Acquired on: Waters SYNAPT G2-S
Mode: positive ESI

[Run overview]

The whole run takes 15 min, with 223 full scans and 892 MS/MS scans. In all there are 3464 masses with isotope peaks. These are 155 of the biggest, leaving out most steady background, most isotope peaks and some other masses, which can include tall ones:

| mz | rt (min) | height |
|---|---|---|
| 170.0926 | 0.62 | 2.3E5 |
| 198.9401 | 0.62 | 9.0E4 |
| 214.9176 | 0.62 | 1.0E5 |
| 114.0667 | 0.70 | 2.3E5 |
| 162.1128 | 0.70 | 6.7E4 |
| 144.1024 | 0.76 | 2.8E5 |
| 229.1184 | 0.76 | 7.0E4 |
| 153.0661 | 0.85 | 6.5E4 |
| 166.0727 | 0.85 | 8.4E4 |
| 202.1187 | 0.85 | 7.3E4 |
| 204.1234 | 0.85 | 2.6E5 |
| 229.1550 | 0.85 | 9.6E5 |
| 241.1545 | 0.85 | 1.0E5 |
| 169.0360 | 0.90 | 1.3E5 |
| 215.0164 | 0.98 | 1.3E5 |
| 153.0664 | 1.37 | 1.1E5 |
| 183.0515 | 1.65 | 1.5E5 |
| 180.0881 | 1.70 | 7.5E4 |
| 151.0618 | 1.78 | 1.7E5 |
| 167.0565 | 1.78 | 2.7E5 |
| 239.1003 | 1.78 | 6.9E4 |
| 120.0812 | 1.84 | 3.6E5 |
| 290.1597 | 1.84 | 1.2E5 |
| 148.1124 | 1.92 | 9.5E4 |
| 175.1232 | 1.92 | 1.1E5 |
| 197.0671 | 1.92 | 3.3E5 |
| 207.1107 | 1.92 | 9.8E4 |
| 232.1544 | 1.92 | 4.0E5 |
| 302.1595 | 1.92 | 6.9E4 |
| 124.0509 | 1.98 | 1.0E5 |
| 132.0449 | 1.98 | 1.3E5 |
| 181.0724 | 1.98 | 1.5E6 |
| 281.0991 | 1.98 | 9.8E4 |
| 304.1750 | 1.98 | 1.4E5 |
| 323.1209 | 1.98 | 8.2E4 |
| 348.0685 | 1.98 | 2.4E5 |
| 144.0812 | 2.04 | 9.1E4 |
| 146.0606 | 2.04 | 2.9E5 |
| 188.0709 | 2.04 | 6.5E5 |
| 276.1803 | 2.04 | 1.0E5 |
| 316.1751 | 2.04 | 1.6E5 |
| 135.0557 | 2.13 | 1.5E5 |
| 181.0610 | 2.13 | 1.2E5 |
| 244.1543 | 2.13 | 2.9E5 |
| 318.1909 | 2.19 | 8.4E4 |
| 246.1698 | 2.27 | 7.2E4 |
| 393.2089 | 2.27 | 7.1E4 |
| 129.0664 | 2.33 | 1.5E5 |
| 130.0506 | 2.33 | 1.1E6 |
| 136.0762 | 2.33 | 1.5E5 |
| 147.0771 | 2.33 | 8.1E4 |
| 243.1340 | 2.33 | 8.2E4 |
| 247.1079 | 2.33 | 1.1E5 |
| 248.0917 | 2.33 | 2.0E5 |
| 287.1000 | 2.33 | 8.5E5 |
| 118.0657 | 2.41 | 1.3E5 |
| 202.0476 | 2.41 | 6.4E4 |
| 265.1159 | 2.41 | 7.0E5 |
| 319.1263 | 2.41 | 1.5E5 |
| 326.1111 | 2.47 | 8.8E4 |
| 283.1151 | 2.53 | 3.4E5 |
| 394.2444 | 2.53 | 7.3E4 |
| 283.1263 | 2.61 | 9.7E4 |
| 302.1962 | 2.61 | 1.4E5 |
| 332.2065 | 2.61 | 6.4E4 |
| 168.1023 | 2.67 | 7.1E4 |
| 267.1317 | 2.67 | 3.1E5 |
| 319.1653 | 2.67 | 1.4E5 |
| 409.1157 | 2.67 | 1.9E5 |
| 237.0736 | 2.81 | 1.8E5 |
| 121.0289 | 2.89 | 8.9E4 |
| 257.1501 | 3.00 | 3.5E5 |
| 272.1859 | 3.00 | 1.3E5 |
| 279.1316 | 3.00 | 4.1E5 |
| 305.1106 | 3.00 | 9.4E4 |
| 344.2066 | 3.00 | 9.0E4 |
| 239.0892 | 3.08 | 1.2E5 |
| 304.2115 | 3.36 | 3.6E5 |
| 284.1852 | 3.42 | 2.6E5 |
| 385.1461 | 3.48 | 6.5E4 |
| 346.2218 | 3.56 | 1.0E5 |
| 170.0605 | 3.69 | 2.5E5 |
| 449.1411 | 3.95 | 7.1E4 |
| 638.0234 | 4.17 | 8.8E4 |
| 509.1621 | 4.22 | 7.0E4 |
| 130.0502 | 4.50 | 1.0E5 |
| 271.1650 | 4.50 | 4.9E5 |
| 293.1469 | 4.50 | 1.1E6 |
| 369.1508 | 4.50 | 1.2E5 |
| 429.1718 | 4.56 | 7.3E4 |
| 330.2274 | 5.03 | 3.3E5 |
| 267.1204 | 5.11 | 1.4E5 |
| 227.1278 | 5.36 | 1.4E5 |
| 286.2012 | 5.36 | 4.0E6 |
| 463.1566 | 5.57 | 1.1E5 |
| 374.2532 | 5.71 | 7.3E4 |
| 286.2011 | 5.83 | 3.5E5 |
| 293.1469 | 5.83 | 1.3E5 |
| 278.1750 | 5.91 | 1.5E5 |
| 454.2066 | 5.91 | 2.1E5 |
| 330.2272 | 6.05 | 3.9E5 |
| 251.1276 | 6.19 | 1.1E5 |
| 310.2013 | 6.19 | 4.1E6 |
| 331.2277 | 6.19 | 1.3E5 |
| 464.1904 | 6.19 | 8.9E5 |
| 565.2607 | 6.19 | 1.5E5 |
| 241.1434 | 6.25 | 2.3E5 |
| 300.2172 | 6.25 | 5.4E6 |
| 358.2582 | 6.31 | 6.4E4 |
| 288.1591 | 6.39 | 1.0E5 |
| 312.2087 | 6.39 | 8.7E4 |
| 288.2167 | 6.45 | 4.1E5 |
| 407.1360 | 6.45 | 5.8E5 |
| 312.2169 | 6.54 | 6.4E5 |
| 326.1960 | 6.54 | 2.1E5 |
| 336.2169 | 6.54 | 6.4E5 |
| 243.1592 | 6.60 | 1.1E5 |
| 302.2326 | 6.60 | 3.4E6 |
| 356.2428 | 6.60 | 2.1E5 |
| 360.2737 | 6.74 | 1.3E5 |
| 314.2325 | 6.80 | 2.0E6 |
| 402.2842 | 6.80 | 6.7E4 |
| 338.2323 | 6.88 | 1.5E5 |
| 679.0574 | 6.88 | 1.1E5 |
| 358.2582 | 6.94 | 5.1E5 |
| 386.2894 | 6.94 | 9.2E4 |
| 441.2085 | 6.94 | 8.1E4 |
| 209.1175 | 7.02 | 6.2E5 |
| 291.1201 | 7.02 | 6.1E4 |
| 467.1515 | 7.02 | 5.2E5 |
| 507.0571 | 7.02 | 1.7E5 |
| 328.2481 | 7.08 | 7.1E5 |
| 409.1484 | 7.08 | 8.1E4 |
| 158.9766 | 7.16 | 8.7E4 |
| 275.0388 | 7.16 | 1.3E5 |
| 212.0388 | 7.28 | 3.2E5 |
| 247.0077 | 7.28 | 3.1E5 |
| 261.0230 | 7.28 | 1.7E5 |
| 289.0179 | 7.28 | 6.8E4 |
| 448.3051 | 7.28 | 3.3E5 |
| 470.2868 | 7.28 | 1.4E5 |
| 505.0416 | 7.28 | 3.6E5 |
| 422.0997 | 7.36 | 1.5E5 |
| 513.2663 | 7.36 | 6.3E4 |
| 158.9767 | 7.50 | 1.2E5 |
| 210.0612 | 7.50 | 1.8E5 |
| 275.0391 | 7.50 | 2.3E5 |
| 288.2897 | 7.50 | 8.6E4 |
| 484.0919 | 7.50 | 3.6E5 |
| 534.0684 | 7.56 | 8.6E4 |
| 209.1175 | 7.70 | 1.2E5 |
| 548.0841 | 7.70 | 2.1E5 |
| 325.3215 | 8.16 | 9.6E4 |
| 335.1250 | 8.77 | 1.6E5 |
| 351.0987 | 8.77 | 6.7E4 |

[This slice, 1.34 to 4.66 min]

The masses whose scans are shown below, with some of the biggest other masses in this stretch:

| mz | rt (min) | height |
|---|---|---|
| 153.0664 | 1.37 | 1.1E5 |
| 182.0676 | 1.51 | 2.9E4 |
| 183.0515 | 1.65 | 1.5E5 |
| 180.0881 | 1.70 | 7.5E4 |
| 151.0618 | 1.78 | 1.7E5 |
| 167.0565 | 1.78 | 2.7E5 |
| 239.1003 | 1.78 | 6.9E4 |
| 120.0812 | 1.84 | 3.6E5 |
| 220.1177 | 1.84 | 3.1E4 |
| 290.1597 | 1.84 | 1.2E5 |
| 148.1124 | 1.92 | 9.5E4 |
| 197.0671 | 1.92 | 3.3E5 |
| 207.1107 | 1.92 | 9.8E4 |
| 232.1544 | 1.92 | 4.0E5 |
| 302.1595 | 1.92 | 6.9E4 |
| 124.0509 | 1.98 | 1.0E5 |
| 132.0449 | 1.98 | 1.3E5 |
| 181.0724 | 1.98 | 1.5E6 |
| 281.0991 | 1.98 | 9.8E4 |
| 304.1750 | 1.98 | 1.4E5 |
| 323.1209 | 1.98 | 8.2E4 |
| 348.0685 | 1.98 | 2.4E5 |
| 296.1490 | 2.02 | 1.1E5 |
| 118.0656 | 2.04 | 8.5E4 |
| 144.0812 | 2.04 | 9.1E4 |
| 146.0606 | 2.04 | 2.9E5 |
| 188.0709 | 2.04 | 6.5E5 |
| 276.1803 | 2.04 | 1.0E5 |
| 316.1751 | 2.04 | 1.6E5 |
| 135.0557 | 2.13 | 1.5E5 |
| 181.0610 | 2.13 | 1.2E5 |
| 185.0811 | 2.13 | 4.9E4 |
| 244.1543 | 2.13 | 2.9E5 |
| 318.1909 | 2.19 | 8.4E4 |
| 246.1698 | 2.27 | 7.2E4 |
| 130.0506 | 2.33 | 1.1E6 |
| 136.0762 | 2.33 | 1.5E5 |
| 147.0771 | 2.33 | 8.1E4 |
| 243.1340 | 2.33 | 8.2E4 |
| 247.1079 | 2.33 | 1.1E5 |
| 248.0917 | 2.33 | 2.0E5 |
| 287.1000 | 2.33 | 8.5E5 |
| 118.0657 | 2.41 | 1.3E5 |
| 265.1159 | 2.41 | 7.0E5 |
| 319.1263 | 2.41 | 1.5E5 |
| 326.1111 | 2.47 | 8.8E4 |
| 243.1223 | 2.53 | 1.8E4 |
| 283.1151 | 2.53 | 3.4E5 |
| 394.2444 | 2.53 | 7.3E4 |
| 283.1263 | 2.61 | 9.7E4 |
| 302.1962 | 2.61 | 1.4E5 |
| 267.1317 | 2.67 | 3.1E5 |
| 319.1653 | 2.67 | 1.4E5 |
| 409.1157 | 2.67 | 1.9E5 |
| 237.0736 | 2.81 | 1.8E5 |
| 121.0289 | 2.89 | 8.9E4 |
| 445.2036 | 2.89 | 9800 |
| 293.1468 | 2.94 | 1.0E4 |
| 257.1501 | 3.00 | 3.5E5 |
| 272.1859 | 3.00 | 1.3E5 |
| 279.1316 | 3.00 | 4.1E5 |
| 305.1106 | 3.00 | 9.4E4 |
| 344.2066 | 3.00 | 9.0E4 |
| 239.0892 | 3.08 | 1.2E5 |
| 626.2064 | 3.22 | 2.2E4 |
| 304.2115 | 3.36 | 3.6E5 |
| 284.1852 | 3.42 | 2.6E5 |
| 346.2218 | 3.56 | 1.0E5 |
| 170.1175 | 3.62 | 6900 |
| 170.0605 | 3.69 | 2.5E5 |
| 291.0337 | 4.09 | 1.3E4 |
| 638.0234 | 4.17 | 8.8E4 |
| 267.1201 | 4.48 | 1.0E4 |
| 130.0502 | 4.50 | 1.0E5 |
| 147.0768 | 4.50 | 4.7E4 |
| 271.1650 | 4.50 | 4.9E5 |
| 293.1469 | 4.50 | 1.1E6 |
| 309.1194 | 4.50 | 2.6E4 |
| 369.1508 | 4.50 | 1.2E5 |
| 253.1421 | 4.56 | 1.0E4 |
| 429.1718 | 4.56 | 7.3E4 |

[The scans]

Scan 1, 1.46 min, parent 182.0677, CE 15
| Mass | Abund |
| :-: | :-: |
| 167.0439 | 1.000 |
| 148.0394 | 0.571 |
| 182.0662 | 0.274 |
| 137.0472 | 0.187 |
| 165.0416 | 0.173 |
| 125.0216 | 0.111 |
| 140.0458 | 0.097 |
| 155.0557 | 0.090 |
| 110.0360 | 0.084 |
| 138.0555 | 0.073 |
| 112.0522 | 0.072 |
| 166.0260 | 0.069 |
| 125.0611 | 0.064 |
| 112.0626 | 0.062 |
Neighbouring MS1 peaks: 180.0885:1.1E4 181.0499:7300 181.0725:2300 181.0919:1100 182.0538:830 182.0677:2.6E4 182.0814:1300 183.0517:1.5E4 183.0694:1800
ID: Ion C6H8N5O2+, likely [M+H]+ of C6H7N5O2; structure open.
Structure candidates for C6H7N5O2 [M+H]+, most likely first: 2-amino-8-methoxy-1,7-dihydropurin-6-one, COc1nc2nc(N)[nH]c(=O)c2[nH]1, p=7% | 2-imino-7-methyl-3H-purine-6,8-diol, Cn1c(=O)[nH]c2[nH]c(N)nc(=O)c21, p=3% | none of these, p=90%
Annotated peaks: 182.0662: precursor | 165.0416: C6H5N4O2+ (loss of NH3) | 155.0557: C5H7N4O2+ (loss of HCN) | 140.0458: C5H6N3O2+ (loss of CH2N2) | 137.0472: C5H5N4O+ (loss of CH3NO)

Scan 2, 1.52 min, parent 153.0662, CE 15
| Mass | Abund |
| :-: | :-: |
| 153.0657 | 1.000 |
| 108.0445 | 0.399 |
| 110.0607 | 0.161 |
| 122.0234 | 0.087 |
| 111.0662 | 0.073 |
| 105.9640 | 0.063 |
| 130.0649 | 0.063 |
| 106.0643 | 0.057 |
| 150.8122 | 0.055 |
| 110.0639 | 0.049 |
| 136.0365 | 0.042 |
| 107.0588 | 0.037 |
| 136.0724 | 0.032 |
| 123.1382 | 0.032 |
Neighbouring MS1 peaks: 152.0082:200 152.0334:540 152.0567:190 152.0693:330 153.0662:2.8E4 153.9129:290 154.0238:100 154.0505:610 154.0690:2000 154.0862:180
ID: The ion is C7H9N2O2+.
Structure candidates for C7H8N2O2 [M+H]+, most likely first: N1-Methyl-2-pyridone-5-carboxamide, Cn1cc(C(N)=O)ccc1=O, p=17% | none of these, p=83%
Annotated peaks: 153.0657: precursor | 122.0234: C6H4NO2+ (loss of CH5N) | 110.0607: C6H8NO+ (loss of HNCO) | 108.0445: C6H6NO+ (loss of CH3NO)

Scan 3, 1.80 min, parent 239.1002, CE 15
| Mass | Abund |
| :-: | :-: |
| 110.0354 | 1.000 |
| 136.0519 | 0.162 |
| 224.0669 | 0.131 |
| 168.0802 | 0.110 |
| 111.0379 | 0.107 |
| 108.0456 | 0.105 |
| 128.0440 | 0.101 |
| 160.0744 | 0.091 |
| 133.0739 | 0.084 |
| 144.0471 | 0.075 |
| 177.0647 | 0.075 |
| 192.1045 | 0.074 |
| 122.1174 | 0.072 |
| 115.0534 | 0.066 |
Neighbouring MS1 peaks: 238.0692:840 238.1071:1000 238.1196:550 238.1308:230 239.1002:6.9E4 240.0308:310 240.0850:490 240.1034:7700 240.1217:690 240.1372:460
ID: Unassigned.

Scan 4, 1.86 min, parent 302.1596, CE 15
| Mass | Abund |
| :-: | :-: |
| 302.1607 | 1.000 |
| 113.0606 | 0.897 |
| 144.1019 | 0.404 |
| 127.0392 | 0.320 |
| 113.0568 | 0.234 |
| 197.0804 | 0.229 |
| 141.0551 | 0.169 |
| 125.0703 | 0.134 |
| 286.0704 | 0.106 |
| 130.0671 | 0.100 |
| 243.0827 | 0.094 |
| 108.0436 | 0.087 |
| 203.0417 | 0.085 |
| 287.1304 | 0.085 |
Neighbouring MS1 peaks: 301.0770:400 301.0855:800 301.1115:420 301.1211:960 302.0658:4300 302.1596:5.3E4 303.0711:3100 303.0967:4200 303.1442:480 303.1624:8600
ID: Ion formula probably C14H24NO6+.
Annotated peaks: 302.1607: precursor | 197.0804: C10H13O4+ | 144.1019: C7H14NO2+ | 141.0551: C7H9O3+ | 127.0392: C6H7O3+ | 113.0606: C6H9O2+ | 108.0436: C6H6NO+

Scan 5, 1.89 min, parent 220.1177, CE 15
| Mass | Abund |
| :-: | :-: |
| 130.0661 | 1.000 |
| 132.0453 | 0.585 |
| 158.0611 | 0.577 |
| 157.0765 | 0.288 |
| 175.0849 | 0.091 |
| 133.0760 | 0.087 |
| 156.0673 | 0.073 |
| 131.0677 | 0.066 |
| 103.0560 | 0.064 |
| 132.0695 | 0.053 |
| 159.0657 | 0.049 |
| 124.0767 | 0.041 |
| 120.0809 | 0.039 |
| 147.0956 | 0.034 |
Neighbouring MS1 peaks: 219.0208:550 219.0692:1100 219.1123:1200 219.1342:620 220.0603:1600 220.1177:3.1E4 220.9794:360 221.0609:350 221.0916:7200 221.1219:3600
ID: Ion formula probably C9H18NO5+. This spectrum alone may not be enough to confirm it.
Structure candidates for C9H17NO5 [M+H]+, most likely first: pantothenic acid, CC(C)(CO)C(O)C(=O)NCCC(=O)O, p=51% | none of these, p=49%
Annotated peaks: 132.0453: C8H6NO+ | 130.0661: C9H8N+ | 124.0767: C7H10NO+

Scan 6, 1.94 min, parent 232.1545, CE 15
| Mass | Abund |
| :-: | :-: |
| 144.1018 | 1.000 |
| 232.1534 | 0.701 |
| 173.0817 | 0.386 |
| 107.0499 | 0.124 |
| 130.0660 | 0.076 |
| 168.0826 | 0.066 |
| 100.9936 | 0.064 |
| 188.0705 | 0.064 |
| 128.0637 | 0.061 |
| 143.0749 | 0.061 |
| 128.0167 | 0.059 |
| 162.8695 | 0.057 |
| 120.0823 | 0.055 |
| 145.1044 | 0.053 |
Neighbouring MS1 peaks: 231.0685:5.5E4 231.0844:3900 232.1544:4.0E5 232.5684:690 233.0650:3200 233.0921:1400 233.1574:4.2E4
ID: Ion formula probably C11H22NO4+.
Annotated peaks: 232.1534: precursor | 173.0817: C8H13O4+ (loss of C3H9N) | 144.1018: C7H14NO2+ (loss of C4H8O2) | 130.0660: C9H8N+ | 120.0823: C8H10N+ | 107.0499: C7H7O+

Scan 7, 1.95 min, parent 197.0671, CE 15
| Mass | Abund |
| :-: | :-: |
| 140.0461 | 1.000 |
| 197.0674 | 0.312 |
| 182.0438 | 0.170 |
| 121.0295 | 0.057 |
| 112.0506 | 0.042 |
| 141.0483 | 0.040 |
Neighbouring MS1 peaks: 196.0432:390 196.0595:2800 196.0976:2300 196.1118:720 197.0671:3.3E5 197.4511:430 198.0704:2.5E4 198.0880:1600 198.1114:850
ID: [M+H]+ of C7H8N4O3; best candidate, uncertain: 1,7-dimethyluric acid, Cn1c(=O)[nH]c2[nH]c(=O)n(C)c2c1=O.
Structure candidates for C7H8N4O3 [M+H]+, most likely first: 1,7-dimethyluric acid, Cn1c(=O)[nH]c2[nH]c(=O)n(C)c2c1=O, p=59% | 6,8-dihydroxy-3,7-dimethylpurin-2-one, Cn1c(=O)[nH]c(=O)c2c1[nH]c(=O)n2C, p=3% | none of these, p=38%
Annotated peaks: 197.0674: precursor | 140.0461: C5H6N3O2+ (loss of C2H3NO) | 112.0506: C4H6N3O+ (loss of C3H3NO2)

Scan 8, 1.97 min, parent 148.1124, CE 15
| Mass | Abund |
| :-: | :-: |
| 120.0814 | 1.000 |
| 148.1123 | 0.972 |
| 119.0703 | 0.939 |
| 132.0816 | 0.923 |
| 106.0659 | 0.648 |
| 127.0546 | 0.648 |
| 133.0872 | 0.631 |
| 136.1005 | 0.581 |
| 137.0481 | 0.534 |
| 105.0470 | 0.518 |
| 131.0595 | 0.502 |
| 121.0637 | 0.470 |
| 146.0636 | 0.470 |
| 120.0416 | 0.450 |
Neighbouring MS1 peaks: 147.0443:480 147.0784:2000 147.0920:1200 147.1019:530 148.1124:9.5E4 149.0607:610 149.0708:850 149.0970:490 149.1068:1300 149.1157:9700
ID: Ion formula probably C10H14N+.

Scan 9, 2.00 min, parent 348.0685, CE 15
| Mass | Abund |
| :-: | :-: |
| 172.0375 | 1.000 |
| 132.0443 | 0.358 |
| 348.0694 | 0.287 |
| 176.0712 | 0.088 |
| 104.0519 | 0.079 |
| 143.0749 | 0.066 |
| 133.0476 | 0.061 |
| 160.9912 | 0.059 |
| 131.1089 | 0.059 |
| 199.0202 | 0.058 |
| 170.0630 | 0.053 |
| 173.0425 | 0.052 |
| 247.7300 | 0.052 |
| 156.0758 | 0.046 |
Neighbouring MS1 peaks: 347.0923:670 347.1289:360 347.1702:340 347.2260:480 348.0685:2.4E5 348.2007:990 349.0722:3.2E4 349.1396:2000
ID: Ion C14H15NNaO8+, likely [M+Na]+ of C14H15NO8; structure open. A better scan would help confirm this.
Annotated peaks: 348.0694: precursor | 199.0202: C6H8NaO6+ | 176.0712: C10H10NO2+ | 172.0375: C8H7NNaO2+ | 132.0443: C8H6NO+

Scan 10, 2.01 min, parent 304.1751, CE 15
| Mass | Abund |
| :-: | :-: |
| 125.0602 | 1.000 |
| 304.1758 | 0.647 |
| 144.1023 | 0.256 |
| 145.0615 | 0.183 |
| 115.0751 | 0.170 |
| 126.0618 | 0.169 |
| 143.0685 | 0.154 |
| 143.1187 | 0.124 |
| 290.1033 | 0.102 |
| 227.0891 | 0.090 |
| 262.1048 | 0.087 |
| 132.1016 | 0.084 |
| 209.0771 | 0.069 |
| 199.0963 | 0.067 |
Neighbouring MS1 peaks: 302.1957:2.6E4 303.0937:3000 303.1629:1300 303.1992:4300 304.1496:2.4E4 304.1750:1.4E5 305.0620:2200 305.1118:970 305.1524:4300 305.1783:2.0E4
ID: Likely the lipid CAR 7:1;O2 (C14H25NO6, [M+H]+). A better scan would help confirm this.
Annotated peaks: 304.1758: precursor | 199.0963: C10H15O4+ | 144.1023: C7H14NO2+ | 132.1016: C6H14NO2+ | 125.0602: C7H9O2+ | 115.0751: C6H11O2+

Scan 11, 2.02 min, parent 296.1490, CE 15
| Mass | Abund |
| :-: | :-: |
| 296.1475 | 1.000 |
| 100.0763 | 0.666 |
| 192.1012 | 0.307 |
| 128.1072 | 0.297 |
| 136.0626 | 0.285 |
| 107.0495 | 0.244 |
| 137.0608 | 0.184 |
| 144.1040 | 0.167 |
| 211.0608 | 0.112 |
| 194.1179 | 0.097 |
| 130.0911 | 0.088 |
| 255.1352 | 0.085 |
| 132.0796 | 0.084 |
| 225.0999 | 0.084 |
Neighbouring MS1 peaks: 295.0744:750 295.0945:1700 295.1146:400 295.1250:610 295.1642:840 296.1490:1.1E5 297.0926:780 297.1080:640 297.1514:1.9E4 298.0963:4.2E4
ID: Ion formula probably C15H22NO5+.
Annotated peaks: 296.1475: precursor | 211.0608: C10H11O5+ (loss of C5H11N) | 194.1179: C11H16NO2+ | 192.1012: C11H14NO2+ | 137.0608: C8H9O2+ | 132.0796: C9H10N+ | 128.1072: C7H14NO+ | 107.0495: C7H7O+ | 100.0763: C5H10NO+

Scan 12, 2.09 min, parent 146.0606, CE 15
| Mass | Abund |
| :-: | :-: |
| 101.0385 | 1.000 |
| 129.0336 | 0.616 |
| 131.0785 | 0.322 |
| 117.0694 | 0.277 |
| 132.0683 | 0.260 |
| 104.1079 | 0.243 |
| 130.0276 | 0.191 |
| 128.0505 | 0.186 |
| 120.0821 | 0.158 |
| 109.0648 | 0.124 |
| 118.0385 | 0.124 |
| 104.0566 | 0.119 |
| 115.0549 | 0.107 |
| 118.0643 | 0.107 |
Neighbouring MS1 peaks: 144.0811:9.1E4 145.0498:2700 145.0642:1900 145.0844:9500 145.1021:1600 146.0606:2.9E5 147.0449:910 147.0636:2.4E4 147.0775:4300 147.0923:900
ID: Ion formula probably C9H8NO+.
Annotated peaks: 129.0336: C9H5O+ (loss of NH3) | 128.0505: C9H6N+ (loss of H2O) | 118.0643: C8H8N+ (loss of CO) | 101.0385: C8H5+ (loss of CH3NO)

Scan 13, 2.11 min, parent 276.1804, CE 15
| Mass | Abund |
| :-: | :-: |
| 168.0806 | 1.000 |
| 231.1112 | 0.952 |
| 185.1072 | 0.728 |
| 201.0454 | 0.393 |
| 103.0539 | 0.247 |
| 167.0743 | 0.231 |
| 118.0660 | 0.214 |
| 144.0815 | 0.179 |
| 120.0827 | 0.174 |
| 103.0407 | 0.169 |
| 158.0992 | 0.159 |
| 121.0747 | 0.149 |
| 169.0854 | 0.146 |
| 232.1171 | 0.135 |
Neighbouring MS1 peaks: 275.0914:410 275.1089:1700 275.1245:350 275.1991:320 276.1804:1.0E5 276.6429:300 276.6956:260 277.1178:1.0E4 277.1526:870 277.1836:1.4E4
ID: Fragments with one fitting formula: 144.0815 C10H10N+, 118.0660 C8H8N+.

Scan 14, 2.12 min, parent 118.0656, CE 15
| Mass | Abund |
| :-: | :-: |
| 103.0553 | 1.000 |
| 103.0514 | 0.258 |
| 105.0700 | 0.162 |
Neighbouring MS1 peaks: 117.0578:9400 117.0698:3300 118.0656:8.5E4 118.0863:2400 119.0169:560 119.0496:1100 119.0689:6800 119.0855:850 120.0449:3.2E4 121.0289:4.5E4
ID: Elutes with scan 12, whose fragments include this mass, so it may be a piece broken off in the ion source. Going by this scan only: The ion is C8H8N+. May be an in-source fragment.

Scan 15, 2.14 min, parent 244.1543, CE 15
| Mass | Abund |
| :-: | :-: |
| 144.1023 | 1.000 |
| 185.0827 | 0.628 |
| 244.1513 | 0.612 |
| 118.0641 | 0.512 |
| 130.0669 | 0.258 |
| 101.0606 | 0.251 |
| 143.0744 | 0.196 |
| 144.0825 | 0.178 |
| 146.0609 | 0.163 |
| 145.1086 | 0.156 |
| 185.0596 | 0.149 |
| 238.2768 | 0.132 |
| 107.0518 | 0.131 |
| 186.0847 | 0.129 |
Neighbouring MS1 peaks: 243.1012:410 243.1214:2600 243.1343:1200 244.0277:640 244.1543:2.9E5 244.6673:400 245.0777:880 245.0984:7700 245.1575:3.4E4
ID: Fragments with one fitting formula: 101.0606 C5H9O2+.

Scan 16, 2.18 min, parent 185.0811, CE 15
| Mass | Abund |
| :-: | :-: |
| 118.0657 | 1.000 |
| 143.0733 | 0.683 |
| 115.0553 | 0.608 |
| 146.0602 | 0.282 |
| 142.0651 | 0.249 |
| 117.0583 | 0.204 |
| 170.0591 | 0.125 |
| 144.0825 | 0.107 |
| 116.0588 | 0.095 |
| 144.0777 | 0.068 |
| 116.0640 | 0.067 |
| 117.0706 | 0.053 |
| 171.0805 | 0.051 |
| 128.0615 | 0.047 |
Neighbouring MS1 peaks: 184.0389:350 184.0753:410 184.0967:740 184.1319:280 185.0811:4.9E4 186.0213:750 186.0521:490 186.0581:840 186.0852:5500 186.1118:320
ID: Fragments with one fitting formula: 142.0651 C10H8N+, 118.0657 C8H8N+, 117.0706 C9H9+. Candidate ion formulas, none certain: C10H9N4+, score 0.26.

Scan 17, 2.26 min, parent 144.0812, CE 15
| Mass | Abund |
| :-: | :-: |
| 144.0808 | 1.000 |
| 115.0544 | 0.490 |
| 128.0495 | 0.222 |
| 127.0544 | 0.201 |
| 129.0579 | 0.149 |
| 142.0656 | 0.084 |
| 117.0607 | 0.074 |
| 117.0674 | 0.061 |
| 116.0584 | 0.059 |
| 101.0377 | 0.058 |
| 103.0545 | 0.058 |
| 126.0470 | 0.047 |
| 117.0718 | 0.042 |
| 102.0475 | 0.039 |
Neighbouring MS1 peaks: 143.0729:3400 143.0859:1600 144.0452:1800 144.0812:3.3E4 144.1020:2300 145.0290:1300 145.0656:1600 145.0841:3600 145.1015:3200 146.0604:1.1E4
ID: The ion is C10H10N+.
Annotated peaks: 144.0808: precursor | 128.0495: C9H6N+ (loss of CH4) | 127.0544: C10H7+ (loss of NH3) | 115.0544: C9H7+ (loss of CH3N) | 103.0545: C8H7+ (loss of C2H3N) | 101.0377: C8H5+ (loss of C2H5N)

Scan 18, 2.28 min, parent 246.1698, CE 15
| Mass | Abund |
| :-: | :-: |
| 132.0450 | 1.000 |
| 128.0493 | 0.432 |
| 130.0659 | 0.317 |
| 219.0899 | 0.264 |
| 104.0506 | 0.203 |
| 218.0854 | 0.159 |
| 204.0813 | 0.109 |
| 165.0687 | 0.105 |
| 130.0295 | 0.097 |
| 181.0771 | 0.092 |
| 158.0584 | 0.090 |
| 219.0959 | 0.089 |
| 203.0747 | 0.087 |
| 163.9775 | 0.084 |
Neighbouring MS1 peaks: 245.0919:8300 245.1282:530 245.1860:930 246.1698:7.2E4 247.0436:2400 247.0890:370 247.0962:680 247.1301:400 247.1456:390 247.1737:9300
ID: Ion formula probably C12H24NO4+. A better scan would help confirm this.

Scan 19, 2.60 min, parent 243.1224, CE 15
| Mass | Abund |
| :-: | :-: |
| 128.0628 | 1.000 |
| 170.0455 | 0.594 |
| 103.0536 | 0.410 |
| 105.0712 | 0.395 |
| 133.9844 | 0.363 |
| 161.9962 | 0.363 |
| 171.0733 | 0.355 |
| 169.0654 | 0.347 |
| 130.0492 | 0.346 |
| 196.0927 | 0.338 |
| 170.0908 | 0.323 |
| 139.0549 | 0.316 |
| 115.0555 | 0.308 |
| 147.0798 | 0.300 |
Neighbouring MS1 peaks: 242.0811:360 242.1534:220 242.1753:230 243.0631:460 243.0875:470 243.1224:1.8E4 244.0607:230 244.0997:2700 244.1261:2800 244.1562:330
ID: Fragments with one fitting formula: 115.0555 C9H7+.

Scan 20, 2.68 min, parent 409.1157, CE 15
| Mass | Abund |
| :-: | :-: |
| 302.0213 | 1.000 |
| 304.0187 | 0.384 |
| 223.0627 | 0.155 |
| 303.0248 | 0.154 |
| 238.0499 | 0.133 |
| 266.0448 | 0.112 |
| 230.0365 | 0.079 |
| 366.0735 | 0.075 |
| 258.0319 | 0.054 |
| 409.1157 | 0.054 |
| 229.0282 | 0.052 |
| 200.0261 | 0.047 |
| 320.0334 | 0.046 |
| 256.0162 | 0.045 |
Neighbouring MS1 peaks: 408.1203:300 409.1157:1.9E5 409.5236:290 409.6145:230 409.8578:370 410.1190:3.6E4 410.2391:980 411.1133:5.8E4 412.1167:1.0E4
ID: Ion formula probably C19H22ClN2O6+. Some main peaks are unassigned, so the spectrum may be mixed.

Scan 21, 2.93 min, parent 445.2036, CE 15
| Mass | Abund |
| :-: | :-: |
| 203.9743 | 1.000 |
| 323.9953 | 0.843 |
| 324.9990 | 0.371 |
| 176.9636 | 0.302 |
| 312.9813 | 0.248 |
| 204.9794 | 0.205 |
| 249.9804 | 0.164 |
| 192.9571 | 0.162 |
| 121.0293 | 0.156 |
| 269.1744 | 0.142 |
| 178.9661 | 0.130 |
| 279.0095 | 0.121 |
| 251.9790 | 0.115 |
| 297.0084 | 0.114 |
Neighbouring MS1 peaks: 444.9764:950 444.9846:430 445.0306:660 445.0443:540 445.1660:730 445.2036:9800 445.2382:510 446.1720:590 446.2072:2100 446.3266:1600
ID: Ion formula probably C19H34NaO10+. This ion alone may not settle the call. Some main peaks are unassigned, so the spectrum may be mixed.

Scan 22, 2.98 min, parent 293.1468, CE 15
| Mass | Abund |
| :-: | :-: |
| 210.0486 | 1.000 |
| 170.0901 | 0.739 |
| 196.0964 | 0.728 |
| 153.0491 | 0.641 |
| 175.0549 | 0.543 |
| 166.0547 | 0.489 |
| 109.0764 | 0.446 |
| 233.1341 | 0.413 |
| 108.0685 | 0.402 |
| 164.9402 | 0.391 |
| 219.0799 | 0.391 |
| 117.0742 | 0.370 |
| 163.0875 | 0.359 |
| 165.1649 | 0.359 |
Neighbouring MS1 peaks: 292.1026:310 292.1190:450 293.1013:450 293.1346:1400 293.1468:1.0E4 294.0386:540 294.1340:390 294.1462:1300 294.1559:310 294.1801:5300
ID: Fragments with one fitting formula: 109.0764 C6H9N2+.

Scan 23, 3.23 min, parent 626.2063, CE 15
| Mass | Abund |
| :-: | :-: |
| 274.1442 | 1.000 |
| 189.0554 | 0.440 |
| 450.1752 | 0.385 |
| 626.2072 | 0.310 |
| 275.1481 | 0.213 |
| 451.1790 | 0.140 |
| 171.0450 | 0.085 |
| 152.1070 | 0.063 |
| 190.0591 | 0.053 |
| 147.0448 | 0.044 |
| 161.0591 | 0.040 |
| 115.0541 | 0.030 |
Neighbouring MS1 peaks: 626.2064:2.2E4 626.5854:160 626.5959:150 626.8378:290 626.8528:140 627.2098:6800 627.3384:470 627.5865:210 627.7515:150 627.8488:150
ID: Ion C28H36NO15+, likely [M+H]+ of C28H35NO15; structure open.
Annotated peaks: 626.2072: precursor | 450.1752: C22H28NO9+ | 274.1442: C16H20NO3+ | 189.0554: C11H9O3+ | 171.0450: C11H7O2+ | 161.0591: C10H9O2+ | 152.1070: C9H14NO+ | 147.0448: C9H7O2+

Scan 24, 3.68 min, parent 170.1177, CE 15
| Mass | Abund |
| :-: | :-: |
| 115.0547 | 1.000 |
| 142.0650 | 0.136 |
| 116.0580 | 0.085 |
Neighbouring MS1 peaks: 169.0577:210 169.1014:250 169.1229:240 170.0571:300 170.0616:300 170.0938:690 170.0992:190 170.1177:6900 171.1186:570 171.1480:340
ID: Ion formula probably C9H16NO2+. Some main peaks are unassigned, so the spectrum may be mixed.

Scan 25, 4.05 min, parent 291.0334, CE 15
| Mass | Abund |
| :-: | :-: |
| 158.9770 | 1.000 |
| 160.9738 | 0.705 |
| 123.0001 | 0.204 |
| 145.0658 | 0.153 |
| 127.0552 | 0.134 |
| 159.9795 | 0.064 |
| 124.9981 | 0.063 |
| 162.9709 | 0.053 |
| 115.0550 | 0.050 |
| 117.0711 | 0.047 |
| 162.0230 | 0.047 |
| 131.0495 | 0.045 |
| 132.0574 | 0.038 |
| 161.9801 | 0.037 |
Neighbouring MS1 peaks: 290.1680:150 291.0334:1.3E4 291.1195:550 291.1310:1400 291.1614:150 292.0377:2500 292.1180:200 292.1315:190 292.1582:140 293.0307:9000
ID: Ion formula probably C16H13Cl2O+.
Annotated peaks: 162.9709: C6H5Cl2O+ | 158.9770: C7H5Cl2+ | 145.0658: C10H9O+ | 131.0495: C9H7O+ | 127.0552: C10H7+ | 123.0001: C7H4Cl+ | 117.0711: C9H9+ | 115.0550: C9H7+

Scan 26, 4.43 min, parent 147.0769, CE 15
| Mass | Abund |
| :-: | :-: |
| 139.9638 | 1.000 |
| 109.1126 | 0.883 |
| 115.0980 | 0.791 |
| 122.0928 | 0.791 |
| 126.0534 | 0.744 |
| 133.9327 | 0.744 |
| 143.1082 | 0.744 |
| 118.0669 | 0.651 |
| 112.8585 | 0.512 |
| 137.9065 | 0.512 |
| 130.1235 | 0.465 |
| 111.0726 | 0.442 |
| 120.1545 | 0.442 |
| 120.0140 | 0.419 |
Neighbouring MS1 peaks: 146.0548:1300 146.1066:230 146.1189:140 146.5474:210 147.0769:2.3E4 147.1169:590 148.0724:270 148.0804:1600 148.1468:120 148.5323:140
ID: Ion formula probably C5H11N2O3+. May be an in-source fragment. Some main peaks are unassigned, so the spectrum may be mixed.

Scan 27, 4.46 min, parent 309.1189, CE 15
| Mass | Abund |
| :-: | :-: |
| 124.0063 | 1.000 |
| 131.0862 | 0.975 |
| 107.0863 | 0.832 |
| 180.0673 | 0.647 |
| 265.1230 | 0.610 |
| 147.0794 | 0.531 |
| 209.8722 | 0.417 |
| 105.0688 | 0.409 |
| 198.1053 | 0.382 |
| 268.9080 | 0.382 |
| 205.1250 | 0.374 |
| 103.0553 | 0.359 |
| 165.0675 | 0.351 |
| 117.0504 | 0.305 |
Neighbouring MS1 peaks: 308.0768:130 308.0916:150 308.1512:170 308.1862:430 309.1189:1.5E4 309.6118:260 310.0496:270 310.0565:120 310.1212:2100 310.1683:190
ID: The ion is C13H22KN2O4+. This ion alone may not settle the call. Some main peaks are unassigned, so the spectrum may be mixed.

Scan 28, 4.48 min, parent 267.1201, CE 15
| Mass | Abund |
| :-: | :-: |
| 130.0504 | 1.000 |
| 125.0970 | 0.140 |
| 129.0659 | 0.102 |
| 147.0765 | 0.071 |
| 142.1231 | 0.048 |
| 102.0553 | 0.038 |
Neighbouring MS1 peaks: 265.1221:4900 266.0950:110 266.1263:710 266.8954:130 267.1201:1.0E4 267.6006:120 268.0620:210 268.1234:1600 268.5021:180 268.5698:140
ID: Fragments with one fitting formula: 130.0504 C5H8NO3+.

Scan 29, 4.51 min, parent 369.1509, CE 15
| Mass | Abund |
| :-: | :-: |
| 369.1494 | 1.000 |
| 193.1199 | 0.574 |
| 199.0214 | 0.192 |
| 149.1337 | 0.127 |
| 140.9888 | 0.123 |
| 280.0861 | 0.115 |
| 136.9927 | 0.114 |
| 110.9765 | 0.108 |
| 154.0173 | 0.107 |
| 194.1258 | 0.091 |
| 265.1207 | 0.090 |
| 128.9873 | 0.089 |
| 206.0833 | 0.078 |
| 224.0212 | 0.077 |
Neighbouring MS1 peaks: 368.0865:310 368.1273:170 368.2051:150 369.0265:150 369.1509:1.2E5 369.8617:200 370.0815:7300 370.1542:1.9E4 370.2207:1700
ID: Ion formula probably C16H26NaO8+. A better scan would help confirm this.

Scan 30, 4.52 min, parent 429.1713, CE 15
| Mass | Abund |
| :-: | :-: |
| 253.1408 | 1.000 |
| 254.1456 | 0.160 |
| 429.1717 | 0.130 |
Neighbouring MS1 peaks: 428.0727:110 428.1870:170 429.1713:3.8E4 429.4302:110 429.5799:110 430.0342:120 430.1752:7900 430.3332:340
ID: The ion is C18H30NaO10+.
Annotated peaks: 429.1717: precursor | 253.1408: C12H22NaO4+

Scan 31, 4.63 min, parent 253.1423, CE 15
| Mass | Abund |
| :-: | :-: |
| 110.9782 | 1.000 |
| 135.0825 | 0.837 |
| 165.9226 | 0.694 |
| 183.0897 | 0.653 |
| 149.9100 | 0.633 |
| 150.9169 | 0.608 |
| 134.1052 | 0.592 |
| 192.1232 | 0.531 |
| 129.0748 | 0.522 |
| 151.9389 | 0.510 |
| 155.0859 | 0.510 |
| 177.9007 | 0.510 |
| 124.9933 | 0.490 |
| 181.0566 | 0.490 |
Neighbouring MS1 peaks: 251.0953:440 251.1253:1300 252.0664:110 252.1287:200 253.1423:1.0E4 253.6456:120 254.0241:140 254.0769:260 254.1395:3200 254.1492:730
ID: Comes out with scan 30, whose fragments include this mass, so it may be a piece formed before the scan. Going by this scan only: Ion formula probably C14H21O4+. A better scan would help confirm this. Some main peaks are unassigned, so the spectrum may be mixed.

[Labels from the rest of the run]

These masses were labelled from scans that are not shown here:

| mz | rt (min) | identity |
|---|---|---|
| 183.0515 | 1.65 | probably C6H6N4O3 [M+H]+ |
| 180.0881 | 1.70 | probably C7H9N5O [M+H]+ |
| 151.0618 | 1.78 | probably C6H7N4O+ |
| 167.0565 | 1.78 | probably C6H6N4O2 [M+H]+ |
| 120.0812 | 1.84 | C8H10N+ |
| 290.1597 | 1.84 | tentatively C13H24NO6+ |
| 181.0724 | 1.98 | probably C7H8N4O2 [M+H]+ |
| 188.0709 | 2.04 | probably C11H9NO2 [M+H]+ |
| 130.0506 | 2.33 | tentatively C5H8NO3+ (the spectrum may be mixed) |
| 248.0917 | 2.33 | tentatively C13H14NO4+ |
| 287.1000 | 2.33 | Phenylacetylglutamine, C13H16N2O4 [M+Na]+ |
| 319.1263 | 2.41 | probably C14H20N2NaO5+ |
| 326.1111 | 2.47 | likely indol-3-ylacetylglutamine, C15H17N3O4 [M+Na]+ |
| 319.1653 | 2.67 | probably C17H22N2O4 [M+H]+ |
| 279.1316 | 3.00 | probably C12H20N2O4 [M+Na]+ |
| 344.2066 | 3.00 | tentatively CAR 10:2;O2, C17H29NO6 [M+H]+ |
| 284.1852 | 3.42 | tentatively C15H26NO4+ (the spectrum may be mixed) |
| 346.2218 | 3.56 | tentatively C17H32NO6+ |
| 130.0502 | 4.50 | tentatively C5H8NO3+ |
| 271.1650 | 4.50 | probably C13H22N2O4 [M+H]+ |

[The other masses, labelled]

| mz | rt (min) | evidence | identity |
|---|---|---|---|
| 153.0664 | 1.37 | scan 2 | C7H9N2O2+ |
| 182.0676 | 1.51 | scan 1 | probably C6H7N5O2 [M+H]+ |
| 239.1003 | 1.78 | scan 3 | not assigned |
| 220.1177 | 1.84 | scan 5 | tentatively C9H18NO5+ |
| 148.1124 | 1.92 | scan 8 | tentatively C10H14N+ |
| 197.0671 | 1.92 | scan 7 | tentatively 1,7-dimethyluric acid, C7H8N4O3 [M+H]+ |
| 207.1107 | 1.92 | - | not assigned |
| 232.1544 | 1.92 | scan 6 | tentatively C11H22NO4+ |
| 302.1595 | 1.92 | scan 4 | tentatively C14H24NO6+ |
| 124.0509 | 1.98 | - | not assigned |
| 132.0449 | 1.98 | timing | probably an in-source fragment of the molecule that gives 348.0685 (C14H15NO8) |
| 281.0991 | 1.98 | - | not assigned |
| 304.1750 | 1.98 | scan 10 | likely CAR 7:1;O2, C14H25NO6 [M+H]+ |
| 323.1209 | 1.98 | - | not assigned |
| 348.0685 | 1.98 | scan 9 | probably C14H15NO8 [M+Na]+ |
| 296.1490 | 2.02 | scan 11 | tentatively C15H22NO5+ |
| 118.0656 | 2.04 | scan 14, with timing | C8H8N+, probably an in-source fragment of the molecule that gives 146.0606 (tentatively C9H8NO+) |
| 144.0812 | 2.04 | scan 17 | C10H10N+ |
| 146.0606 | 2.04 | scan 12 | tentatively C9H8NO+ |
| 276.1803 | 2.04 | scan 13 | not assigned |
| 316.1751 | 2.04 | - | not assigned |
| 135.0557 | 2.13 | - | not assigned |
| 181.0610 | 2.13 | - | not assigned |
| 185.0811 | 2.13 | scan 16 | not assigned |
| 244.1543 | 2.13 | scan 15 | not assigned |
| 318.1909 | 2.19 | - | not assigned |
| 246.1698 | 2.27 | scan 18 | tentatively C12H24NO4+ |
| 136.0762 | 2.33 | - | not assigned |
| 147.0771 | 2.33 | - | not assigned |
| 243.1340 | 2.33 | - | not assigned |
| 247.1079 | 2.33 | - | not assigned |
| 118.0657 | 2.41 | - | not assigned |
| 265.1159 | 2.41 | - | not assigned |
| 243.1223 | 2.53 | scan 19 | not assigned |
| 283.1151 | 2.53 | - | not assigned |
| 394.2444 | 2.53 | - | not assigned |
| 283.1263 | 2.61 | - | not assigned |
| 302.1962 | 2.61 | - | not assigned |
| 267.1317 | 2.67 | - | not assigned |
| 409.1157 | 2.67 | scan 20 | tentatively C19H22ClN2O6+ (the spectrum may be mixed) |
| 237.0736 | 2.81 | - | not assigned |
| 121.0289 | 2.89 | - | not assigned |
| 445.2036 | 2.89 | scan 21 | tentatively C19H34NaO10+ (the spectrum may be mixed) |
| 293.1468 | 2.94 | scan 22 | not assigned |
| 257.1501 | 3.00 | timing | probably [M+H]+ of the molecule that gives 279.1316 (C12H20N2O4) |
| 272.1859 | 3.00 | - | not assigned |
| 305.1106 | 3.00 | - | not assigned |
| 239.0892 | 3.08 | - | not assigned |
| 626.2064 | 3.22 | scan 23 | probably C28H35NO15 [M+H]+ |
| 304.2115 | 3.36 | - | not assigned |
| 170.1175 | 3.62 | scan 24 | tentatively C9H16NO2+ (the spectrum may be mixed) |
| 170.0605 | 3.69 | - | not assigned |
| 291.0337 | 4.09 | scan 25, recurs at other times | tentatively C16H13Cl2O+ (perhaps background, or a peak's tail) |
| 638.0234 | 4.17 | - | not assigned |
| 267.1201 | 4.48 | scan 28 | not assigned |
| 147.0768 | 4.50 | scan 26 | tentatively C5H11N2O3+ (the spectrum may be mixed) |
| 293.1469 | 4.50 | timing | probably [M+Na]+ of the molecule that gives 271.1650 (C13H22N2O4) |
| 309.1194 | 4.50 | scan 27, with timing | probably [M+K]+ of the molecule that gives 271.1650 (C13H22N2O4) |
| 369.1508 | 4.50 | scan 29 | tentatively C16H26NaO8+ |
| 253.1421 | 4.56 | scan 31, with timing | C14H21O4+, probably an in-source fragment of the molecule that gives 429.1718 (C18H30NaO10+) |
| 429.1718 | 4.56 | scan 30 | C18H30NaO10+ |

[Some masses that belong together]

- At 1.98 min, 2 masses probably come from one molecule, C14H15NO8: 348.0685 [M+Na]+ and 132.0449 fragment.
- At 3.00 min, 2 masses probably come from one molecule, C12H20N2O4: 279.1316 [M+Na]+ and 257.1501 [M+H]+.
- At 4.50 min, 3 masses probably come from one molecule, C13H22N2O4: 271.1650 [M+H]+, 293.1469 [M+Na]+ and 309.1194 [M+K]+.